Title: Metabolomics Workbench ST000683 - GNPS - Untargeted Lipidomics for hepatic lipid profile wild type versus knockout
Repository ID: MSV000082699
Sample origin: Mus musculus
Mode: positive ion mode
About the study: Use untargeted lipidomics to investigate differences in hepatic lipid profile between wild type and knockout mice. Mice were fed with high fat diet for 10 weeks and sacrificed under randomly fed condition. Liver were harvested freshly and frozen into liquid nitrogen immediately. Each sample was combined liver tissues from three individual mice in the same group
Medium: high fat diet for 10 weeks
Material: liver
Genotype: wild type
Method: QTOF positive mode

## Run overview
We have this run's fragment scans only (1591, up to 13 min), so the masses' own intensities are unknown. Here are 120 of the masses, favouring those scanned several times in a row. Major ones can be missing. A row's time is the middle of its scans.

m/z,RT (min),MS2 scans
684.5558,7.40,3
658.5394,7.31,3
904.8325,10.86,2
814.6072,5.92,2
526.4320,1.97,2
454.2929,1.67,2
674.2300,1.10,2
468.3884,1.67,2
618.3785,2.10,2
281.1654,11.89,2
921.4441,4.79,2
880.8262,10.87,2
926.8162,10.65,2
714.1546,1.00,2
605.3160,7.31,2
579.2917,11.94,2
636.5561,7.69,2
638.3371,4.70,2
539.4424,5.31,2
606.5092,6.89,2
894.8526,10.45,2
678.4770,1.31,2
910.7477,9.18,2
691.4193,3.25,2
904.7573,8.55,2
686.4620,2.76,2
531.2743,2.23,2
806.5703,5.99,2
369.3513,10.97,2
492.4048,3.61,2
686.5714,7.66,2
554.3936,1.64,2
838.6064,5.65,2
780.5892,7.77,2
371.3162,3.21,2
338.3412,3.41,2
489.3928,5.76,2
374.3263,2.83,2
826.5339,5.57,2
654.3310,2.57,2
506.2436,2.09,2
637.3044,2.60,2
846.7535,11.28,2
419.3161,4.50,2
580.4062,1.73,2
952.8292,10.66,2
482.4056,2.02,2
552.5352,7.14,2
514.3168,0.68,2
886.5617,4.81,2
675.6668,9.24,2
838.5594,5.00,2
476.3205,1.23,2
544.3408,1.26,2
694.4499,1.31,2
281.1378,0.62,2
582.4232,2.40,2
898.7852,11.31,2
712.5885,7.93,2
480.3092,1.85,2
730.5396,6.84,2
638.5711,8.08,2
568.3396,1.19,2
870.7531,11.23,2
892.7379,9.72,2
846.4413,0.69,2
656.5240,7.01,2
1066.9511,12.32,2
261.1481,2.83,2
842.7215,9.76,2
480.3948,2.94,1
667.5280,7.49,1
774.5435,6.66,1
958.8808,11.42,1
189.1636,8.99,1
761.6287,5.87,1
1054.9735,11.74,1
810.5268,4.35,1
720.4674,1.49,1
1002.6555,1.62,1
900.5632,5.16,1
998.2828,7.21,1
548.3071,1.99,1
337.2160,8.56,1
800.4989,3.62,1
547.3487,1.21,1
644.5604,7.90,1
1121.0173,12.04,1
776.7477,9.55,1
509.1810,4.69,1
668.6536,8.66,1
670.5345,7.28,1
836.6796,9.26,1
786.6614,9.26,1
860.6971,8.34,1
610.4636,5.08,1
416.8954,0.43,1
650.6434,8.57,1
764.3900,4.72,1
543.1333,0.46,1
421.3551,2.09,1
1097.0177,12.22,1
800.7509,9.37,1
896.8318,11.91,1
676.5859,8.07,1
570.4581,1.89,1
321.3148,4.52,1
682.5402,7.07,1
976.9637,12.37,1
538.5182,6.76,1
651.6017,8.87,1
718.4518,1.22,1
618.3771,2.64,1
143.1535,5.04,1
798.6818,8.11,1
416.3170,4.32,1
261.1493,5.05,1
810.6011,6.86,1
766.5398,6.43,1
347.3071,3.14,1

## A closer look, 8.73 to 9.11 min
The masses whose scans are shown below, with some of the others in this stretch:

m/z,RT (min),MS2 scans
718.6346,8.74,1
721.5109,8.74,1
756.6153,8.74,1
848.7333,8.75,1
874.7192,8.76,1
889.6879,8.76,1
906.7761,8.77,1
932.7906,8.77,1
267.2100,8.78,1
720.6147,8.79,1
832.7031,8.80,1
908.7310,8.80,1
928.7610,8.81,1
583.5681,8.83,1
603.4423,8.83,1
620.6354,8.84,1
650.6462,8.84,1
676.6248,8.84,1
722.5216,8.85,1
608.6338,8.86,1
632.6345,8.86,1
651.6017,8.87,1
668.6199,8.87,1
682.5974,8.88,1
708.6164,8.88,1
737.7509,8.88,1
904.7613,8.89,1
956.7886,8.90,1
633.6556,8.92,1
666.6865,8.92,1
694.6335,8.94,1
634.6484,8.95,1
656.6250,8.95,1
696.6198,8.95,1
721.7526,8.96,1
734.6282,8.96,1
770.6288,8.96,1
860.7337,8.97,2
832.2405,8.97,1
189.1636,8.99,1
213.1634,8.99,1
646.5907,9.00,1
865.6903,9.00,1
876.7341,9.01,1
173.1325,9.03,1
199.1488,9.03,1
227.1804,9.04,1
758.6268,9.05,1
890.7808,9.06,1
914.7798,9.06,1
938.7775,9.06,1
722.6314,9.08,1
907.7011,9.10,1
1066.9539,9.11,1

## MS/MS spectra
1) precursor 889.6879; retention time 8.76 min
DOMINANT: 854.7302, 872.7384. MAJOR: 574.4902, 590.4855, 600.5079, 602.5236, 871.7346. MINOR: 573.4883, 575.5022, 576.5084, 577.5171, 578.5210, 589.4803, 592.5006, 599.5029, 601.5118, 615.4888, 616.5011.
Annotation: Tentative composition C55H94NaO7+. Another ion of the same compound would help confirm this.

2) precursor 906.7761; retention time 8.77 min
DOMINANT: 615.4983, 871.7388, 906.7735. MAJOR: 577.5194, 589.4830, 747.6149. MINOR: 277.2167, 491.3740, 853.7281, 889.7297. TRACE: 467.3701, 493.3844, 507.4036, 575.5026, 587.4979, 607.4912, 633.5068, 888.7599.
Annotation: Tentative composition C55H104NO8+.
Peak formulas, by exact mass:
906.7735 C55H104NO8+ precursor
888.7599 C55H102NO7+ loss of H2O
871.7388 C55H99O7+ loss of H2O + NH3
853.7281 C55H97O6+ loss of 2 H2O + NH3
747.6149 C46H83O7+
633.5068 C39H69O6+
589.4830 C37H65O5+
577.5194 C37H69O4+
575.5026 C37H67O4+
493.3844 C37H49+
491.3740 C30H51O5+
277.2167 C18H29O2+

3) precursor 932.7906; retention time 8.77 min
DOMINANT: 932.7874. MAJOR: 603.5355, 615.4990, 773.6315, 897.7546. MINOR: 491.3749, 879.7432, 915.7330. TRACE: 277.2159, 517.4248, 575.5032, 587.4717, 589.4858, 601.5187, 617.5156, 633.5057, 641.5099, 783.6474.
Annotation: Tentative composition C57H106NO8+.
Peak formulas, by exact mass:
932.7874 C57H106NO8+ precursor
897.7546 C57H101O7+ loss of H2O + NH3
879.7432 C57H99O6+ loss of 2 H2O + NH3
773.6315 C48H85O7+
633.5057 C39H69O6+
617.5156 C39H69O5+
615.4990 C39H67O5+
603.5355 C39H71O4+
517.4248 C33H57O4+
491.3749 C30H51O5+
277.2159 C18H29O2+

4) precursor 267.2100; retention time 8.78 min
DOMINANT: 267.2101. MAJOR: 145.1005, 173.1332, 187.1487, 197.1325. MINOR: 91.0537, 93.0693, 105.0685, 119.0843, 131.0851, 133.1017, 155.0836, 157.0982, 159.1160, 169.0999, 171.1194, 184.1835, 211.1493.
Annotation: The ion is C20H27+.
Peak formulas, by exact mass:
267.2101 C20H27+ precursor
211.1493 C16H19+ loss of C4H8
197.1325 C15H17+ loss of C5H10
187.1487 C14H19+ loss of C6H8
173.1332 C13H17+ loss of C7H10
159.1160 C12H15+
145.1005 C11H13+
133.1017 C10H13+
131.0851 C10H11+
93.0693 C7H9+
91.0537 C7H7+

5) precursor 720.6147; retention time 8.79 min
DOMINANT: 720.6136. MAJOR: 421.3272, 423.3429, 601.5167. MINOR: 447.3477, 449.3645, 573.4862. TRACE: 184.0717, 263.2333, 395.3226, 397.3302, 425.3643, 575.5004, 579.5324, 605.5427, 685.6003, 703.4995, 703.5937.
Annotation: Lipid: TG 41:3 (C44H78O6, [M+NH4]+).
Peak formulas, by exact mass:
720.6136 C44H82NO6+ precursor
601.5167 C39H69O4+
579.5324 C37H71O4+
575.5004 C37H67O4+
573.4862 C37H65O4+
449.3645 C28H49O4+
447.3477 C28H47O4+
425.3643 C26H49O4+
397.3302 C24H45O4+

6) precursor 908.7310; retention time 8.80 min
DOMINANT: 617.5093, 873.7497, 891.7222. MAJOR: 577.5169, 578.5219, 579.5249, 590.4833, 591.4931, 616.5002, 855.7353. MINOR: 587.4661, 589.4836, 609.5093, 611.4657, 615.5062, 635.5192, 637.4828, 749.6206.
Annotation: Tentative composition C55H99NNaO7+. Another ion of the same compound would help confirm this.
Peak formulas, by exact mass:
855.7353 C54H97NO6+•
749.6206 C45H83NO7+•
637.4828 C39H66NaO5+
635.5192 C37H72NaO6+
617.5093 C37H70NaO5+
591.4931 C35H68NaO5+

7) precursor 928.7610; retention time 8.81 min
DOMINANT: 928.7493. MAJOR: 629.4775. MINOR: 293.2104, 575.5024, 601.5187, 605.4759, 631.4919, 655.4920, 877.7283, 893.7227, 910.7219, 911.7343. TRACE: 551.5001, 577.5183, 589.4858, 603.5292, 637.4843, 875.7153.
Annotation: Ion C57H102NO8+, likely [M+NH4]+ of C57H98O8; structure open.
Peak formulas, by exact mass:
928.7493 C57H102NO8+ precursor
911.7343 C57H99O8+ loss of NH3
910.7219 C57H98O8+•
893.7227 C57H97O7+ loss of H2O + NH3
875.7153 C57H95O6+ loss of 2 H2O + NH3
655.4920 C41H67O6+
631.4919 C39H67O6+
629.4775 C39H65O6+
605.4759 C37H65O6+
601.5187 C39H69O4+
589.4858 C37H65O5+
577.5183 C37H69O4+
575.5024 C37H67O4+
551.5001 C35H67O4+
293.2104 C18H29O3+

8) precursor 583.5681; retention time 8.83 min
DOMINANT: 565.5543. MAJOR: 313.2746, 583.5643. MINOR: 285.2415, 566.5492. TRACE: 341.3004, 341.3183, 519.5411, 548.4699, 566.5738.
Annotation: The ion is C37H75O4+.
Peak formulas, by exact mass:
583.5643 C37H75O4+ precursor
565.5543 C37H73O3+ loss of H2O
313.2746 C19H37O3+
285.2415 C17H33O3+

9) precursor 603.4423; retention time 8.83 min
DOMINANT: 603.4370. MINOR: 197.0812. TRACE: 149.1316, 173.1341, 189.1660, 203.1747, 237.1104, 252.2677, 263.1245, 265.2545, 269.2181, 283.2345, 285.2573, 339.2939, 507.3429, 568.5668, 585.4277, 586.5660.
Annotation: Low-mass fragments fit 149.1316 C11H17+.

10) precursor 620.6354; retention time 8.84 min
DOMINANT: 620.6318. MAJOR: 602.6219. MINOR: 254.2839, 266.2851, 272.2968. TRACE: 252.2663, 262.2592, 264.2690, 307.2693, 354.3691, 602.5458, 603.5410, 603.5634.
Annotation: The ion is C41H82NO2+.
Peak formulas, by exact mass:
620.6318 C41H82NO2+ precursor
602.6219 C41H80NO+ loss of H2O
266.2851 C18H36N+
254.2839 C17H36N+
Candidates for C41H81NO2 [M+H]+, with the chance of each:
CCCCCCCCCCCCCC=CC(O)C(C)NC(=O)CCCCCCCCCCCCCCCCCCCCCC (in silico) 13%
CCCCCCCCCCCCCC=CCC(CO)NC(=O)CCCCCCCCCCCCCCCCCCCCCC (in silico) 5%
N-[(2R)-2-hydroxyheptadecyl]tetracos-15-enamide, CCCCCCCCC=CCCCCCCCCCCCCCC(=O)NCC(O)CCCCCCCCCCCCCCC 3%
not listed 79%

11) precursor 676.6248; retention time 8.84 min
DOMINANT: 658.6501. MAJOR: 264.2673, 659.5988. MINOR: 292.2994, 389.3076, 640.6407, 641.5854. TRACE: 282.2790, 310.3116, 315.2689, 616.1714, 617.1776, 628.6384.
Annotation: The ion is C43H82NO4+.

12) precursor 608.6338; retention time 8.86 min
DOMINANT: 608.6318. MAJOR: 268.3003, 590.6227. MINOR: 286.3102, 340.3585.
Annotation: Ion C40H82NO2+, likely [M+H]+ of C40H81NO2; structure open.
Peak formulas, by exact mass:
608.6318 C40H82NO2+ precursor
590.6227 C40H80NO+ loss of H2O
340.3585 C22H46NO+
286.3102 C18H40NO+
268.3003 C18H38N+

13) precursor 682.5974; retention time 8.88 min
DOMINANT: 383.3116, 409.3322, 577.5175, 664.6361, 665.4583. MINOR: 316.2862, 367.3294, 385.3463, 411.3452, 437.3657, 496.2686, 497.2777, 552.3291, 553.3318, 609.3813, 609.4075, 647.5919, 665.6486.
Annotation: The ion is C41H80NO6+. This scan alone may not settle the call.

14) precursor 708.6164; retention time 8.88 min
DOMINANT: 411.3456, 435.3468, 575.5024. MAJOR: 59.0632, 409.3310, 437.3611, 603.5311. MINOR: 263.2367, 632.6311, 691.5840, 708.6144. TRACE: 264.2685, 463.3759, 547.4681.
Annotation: Lipid: TG 40:2 (C43H78O6, [M+NH4]+).
Peak formulas, by exact mass:
708.6144 C43H82NO6+ precursor
691.5840 C43H79O6+ loss of NH3
603.5311 C39H71O4+
575.5024 C37H67O4+
437.3611 C27H49O4+
435.3468 C27H47O4+
411.3456 C25H47O4+
409.3310 C25H45O4+
263.2367 C18H31O+

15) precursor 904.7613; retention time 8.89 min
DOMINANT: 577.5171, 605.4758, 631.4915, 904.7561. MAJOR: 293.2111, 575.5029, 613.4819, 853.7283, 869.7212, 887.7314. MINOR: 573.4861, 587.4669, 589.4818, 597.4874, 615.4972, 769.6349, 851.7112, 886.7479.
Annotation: Tentative composition C55H102NO8+.
Peak formulas, by exact mass:
904.7561 C55H102NO8+ precursor
887.7314 C55H99O8+ loss of NH3
886.7479 C55H100NO7+ loss of H2O
869.7212 C55H97O7+ loss of H2O + NH3
851.7112 C55H95O6+ loss of 2 H2O + NH3
631.4915 C39H67O6+
615.4972 C39H67O5+
605.4758 C37H65O6+
589.4818 C37H65O5+
587.4669 C37H63O5+
577.5171 C37H69O4+
575.5029 C37H67O4+
573.4861 C37H65O4+
293.2111 C18H29O3+

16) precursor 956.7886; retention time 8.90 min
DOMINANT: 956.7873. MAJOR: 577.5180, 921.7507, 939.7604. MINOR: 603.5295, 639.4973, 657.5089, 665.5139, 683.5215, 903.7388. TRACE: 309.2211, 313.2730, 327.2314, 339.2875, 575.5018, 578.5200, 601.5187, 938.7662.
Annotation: Tentative composition C59H106NO8+.
Peak formulas, by exact mass:
956.7873 C59H106NO8+ precursor
939.7604 C59H103O8+ loss of NH3
921.7507 C59H101O7+ loss of H2O + NH3
903.7388 C59H99O6+ loss of 2 H2O + NH3
683.5215 C43H71O6+
657.5089 C41H69O6+
639.4973 C41H67O5+
601.5187 C39H69O4+
577.5180 C37H69O4+
575.5018 C37H67O4+
339.2875 C21H39O3+
327.2314 C22H31O2+
313.2730 C19H37O3+
309.2211 C22H29O+

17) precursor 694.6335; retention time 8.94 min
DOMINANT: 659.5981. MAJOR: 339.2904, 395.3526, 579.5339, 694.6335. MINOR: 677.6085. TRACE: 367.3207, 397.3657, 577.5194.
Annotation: Ion C43H84NO5+, likely [M+NH4]+ of C43H80O5; structure open.
Peak formulas, by exact mass:
694.6335 C43H84NO5+ precursor
677.6085 C43H81O5+ loss of NH3
659.5981 C43H79O4+ loss of H2O + NH3
579.5339 C37H71O4+
395.3526 C25H47O3+
339.2904 C21H39O3+

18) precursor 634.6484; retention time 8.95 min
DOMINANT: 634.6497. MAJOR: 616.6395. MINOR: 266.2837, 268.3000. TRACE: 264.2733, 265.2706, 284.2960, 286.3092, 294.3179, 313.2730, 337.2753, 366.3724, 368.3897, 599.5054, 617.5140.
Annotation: The ion is C42H84NO2+.
Peak formulas, by exact mass:
634.6497 C42H84NO2+ precursor
616.6395 C42H82NO+ loss of H2O
368.3897 C24H50NO+
286.3092 C18H40NO+
284.2960 C18H38NO+
268.3000 C18H38N+
266.2837 C18H36N+

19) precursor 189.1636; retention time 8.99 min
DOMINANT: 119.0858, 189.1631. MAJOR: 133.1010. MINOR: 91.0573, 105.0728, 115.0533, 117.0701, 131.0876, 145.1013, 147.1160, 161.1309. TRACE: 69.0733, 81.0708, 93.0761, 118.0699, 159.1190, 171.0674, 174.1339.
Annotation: The ion is C14H21+. This scan alone may not settle the call.
Peak formulas, by exact mass:
189.1631 C14H21+ precursor
147.1160 C11H15+ loss of C3H6
145.1013 C11H13+ loss of C3H8
133.1010 C10H13+ loss of C4H8
119.0858 C9H11+ loss of C5H10
117.0701 C9H9+ loss of C5H12

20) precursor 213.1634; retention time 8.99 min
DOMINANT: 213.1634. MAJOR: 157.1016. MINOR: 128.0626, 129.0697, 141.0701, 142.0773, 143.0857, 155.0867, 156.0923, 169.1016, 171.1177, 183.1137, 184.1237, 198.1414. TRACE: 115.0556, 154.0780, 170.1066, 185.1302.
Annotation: Tentative composition C16H21+.
Peak formulas, by exact mass:
213.1634 C16H21+ precursor
198.1414 C15H18+•
184.1237 C14H16+•
171.1177 C13H15+ loss of C3H6
169.1016 C13H13+ loss of C3H8
157.1016 C12H13+ loss of C4H8
156.0923 C12H12+•
143.0857 C11H11+ loss of C5H10
142.0773 C11H10+•
141.0701 C11H9+ loss of C5H12
129.0697 C10H9+ loss of C6H12
128.0626 C10H8+•

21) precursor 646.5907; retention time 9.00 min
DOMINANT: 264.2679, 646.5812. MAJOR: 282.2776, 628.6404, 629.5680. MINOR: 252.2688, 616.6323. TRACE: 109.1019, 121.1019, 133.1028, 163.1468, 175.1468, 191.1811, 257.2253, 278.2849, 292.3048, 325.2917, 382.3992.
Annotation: Candidate ion formulas, none certain: C45H76NO+, score 0.73. Top candidate: [M+NH4]+ of C45H72O. Under C45H76NO+: assigned ions: 629.5680 C45H73O+, 282.2776 C18H36NO+, 264.2679 C18H34N+, 252.2688 C17H34N+.

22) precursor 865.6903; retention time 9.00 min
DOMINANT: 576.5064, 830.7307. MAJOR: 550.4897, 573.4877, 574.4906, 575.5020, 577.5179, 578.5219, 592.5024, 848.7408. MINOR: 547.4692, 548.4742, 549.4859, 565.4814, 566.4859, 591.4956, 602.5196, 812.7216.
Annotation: The ion is C53H94NaO7+. Another ion of the same compound would help confirm this.

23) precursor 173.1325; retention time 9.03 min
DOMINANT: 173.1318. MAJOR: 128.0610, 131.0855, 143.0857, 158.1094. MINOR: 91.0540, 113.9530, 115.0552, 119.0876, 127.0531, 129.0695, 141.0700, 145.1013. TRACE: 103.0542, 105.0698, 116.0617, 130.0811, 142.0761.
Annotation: The ion is C13H17+.
Peak formulas, by exact mass:
173.1318 C13H17+ precursor
158.1094 C12H14+•
145.1013 C11H13+ loss of C2H4
143.0857 C11H11+ loss of C2H6
131.0855 C10H11+ loss of C3H6
129.0695 C10H9+ loss of C3H8
116.0617 C9H8+•
115.0552 C9H7+ loss of C4H10
105.0698 C8H9+ loss of C5H8
103.0542 C8H7+ loss of C5H10
91.0540 C7H7+ loss of C6H10

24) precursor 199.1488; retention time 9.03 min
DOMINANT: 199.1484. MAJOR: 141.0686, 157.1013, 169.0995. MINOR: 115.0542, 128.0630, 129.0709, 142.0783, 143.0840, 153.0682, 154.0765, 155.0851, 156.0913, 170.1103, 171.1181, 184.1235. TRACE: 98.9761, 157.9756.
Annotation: The ion is C15H19+. This scan alone may not settle the call.

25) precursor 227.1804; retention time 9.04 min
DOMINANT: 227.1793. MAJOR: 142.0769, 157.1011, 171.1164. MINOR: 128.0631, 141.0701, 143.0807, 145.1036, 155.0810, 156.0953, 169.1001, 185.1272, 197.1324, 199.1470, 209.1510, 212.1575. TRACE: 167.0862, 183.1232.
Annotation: The ion is C17H23+. This scan alone may not settle the call.
Peak formulas, by exact mass:
227.1793 C17H23+ precursor
199.1470 C15H19+ loss of C2H4
197.1324 C15H17+ loss of C2H6
171.1164 C13H15+ loss of C4H8
169.1001 C13H13+ loss of C4H10
157.1011 C12H13+ loss of C5H10
142.0769 C11H10+•
141.0701 C11H9+ loss of C6H14
Candidates for C17H24O [M+H-H2O]+, with the chance of each:
1,1,4a,6-tetramethyl-3,4,9,9a-tetrahydro-2H-fluoren-9-ol, Cc1ccc2c(c1)C1(C)CCCC(C)(C)C1C2O 13%
CC1(C)CCC(C)(C)c2cc3c(cc21)CCC3O 12%
CC(=O)c1cc2c(cc1C)C(C)(C)CCC2(C)C 4%
2,5,5,7,7-pentamethyl-1,2,3,6-tetrahydro-s-indacen-1-ol, CC1Cc2cc3c(cc2C1O)C(C)(C)CC3(C)C 4%
not listed 67%

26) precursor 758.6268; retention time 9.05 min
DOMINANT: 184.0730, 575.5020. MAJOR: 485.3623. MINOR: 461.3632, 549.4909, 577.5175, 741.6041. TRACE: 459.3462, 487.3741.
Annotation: Candidate ion formulas, none certain: C45H85NNaO6+, score 0.08. Mass differences fit NH3 to 741.6041.

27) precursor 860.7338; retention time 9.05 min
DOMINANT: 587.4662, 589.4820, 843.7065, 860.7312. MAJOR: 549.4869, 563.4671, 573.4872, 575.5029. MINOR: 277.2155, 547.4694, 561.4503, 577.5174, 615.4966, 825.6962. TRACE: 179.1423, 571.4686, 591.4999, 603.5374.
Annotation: Tentative composition C53H98NO7+.
Peak formulas, by exact mass:
860.7312 C53H98NO7+ precursor
843.7065 C53H95O7+ loss of NH3
825.6962 C53H93O6+ loss of H2O + NH3
615.4966 C39H67O5+
589.4820 C37H65O5+
587.4662 C37H63O5+
577.5174 C37H69O4+
575.5029 C37H67O4+
573.4872 C37H65O4+
571.4686 C37H63O4+
563.4671 C35H63O5+
561.4503 C35H61O5+
549.4869 C35H65O4+
547.4694 C35H63O4+
277.2155 C18H29O2+

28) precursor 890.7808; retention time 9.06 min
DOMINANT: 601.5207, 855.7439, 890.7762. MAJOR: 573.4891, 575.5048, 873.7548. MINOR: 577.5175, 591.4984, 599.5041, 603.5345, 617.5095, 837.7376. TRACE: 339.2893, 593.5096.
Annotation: Tentative composition C55H104NO7+.
Peak formulas, by exact mass:
890.7762 C55H104NO7+ precursor
873.7548 C55H101O7+ loss of NH3
855.7439 C55H99O6+ loss of H2O + NH3
837.7376 C55H97O5+ loss of 2 H2O + NH3
603.5345 C39H71O4+
601.5207 C39H69O4+
591.4984 C37H67O5+
577.5175 C37H69O4+
575.5048 C37H67O4+
573.4891 C37H65O4+

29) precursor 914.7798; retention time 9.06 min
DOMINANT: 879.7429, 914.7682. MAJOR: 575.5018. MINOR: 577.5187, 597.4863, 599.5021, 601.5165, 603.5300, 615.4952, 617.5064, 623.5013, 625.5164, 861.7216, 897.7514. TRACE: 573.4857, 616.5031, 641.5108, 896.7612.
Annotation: Ion C57H104NO7+, likely [M+NH4]+ of C57H100O7; structure open.
Peak formulas, by exact mass:
897.7514 C57H101O7+ loss of NH3
879.7429 C57H99O6+ loss of H2O + NH3
625.5164 C41H69O4+
615.4952 C39H67O5+
601.5165 C39H69O4+
599.5021 C39H67O4+
597.4863 C39H65O4+
577.5187 C37H69O4+
575.5018 C37H67O4+

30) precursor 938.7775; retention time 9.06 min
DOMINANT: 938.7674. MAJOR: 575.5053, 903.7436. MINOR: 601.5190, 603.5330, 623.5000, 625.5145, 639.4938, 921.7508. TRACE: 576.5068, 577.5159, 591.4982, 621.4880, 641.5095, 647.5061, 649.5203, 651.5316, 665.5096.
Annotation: Mass differences fit NH3 to 921.7508, H2O + NH3 to 903.7436.

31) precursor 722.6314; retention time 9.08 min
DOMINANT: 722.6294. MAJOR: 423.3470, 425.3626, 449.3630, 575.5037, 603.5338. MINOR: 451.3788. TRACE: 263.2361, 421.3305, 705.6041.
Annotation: [M+NH4]+ of TG 41:2, C44H80O6 (rule-based lipid annotation). Only the total of carbons and double bonds is known.
Peak formulas, by exact mass:
722.6294 C44H84NO6+ precursor
705.6041 C44H81O6+ loss of NH3
603.5338 C39H71O4+
575.5037 C37H67O4+
451.3788 C28H51O4+
449.3630 C28H49O4+
425.3626 C26H49O4+
423.3470 C26H47O4+
263.2361 C18H31O+

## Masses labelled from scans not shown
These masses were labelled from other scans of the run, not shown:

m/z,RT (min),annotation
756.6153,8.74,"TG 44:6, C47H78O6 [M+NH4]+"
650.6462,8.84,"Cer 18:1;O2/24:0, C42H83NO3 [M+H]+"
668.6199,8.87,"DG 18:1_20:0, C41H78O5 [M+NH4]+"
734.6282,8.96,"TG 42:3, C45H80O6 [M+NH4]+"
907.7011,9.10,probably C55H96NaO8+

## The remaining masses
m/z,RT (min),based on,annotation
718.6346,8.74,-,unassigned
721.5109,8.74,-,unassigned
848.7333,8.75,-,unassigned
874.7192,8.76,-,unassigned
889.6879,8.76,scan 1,tentatively C55H94NaO7+
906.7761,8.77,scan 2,tentatively C55H104NO8+
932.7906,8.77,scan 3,tentatively C57H106NO8+
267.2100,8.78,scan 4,C20H27+
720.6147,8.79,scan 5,"TG 41:3, C44H78O6 [M+NH4]+"
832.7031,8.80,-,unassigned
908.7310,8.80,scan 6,tentatively C55H99NNaO7+
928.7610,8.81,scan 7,probably C57H98O8 [M+NH4]+
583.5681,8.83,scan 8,C37H75O4+
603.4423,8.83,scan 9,unassigned
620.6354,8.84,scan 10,C41H82NO2+
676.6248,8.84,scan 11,probably C43H82NO4+
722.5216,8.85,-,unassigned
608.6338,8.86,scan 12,probably C40H81NO2 [M+H]+
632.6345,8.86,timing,probably [M+H-H2O]+ of the molecule that gives 650.6462 (Cer 18:1;O2/24:0)
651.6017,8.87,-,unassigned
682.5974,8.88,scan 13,probably C41H80NO6+
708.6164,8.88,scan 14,"TG 40:2, C43H78O6 [M+NH4]+"
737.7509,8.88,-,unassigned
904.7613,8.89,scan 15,tentatively C55H102NO8+
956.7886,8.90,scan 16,tentatively C59H106NO8+
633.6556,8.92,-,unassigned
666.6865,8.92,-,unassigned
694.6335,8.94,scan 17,probably C43H80O5 [M+NH4]+
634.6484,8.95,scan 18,C42H84NO2+
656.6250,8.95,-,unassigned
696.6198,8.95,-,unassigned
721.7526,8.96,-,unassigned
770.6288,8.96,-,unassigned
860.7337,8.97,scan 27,tentatively C53H98NO7+
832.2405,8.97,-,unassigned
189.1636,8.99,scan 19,probably C14H21+
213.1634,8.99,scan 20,tentatively C16H21+
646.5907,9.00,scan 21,unassigned
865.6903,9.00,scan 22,probably C53H94NaO7+
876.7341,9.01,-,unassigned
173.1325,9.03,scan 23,C13H17+
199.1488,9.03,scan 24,probably C15H19+
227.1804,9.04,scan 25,probably C17H23+
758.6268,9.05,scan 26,unassigned
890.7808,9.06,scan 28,tentatively C55H104NO7+
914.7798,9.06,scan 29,probably C57H100O7 [M+NH4]+
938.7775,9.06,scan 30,unassigned
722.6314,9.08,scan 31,"TG 41:2, C44H80O6 [M+NH4]+"
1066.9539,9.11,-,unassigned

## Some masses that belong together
- At 8.84 min, 2 masses probably come from one molecule, Cer 18:1;O2/24:0 (C42H83NO3): 650.6462 [M+H]+ and 632.6345 [M+H-H2O]+.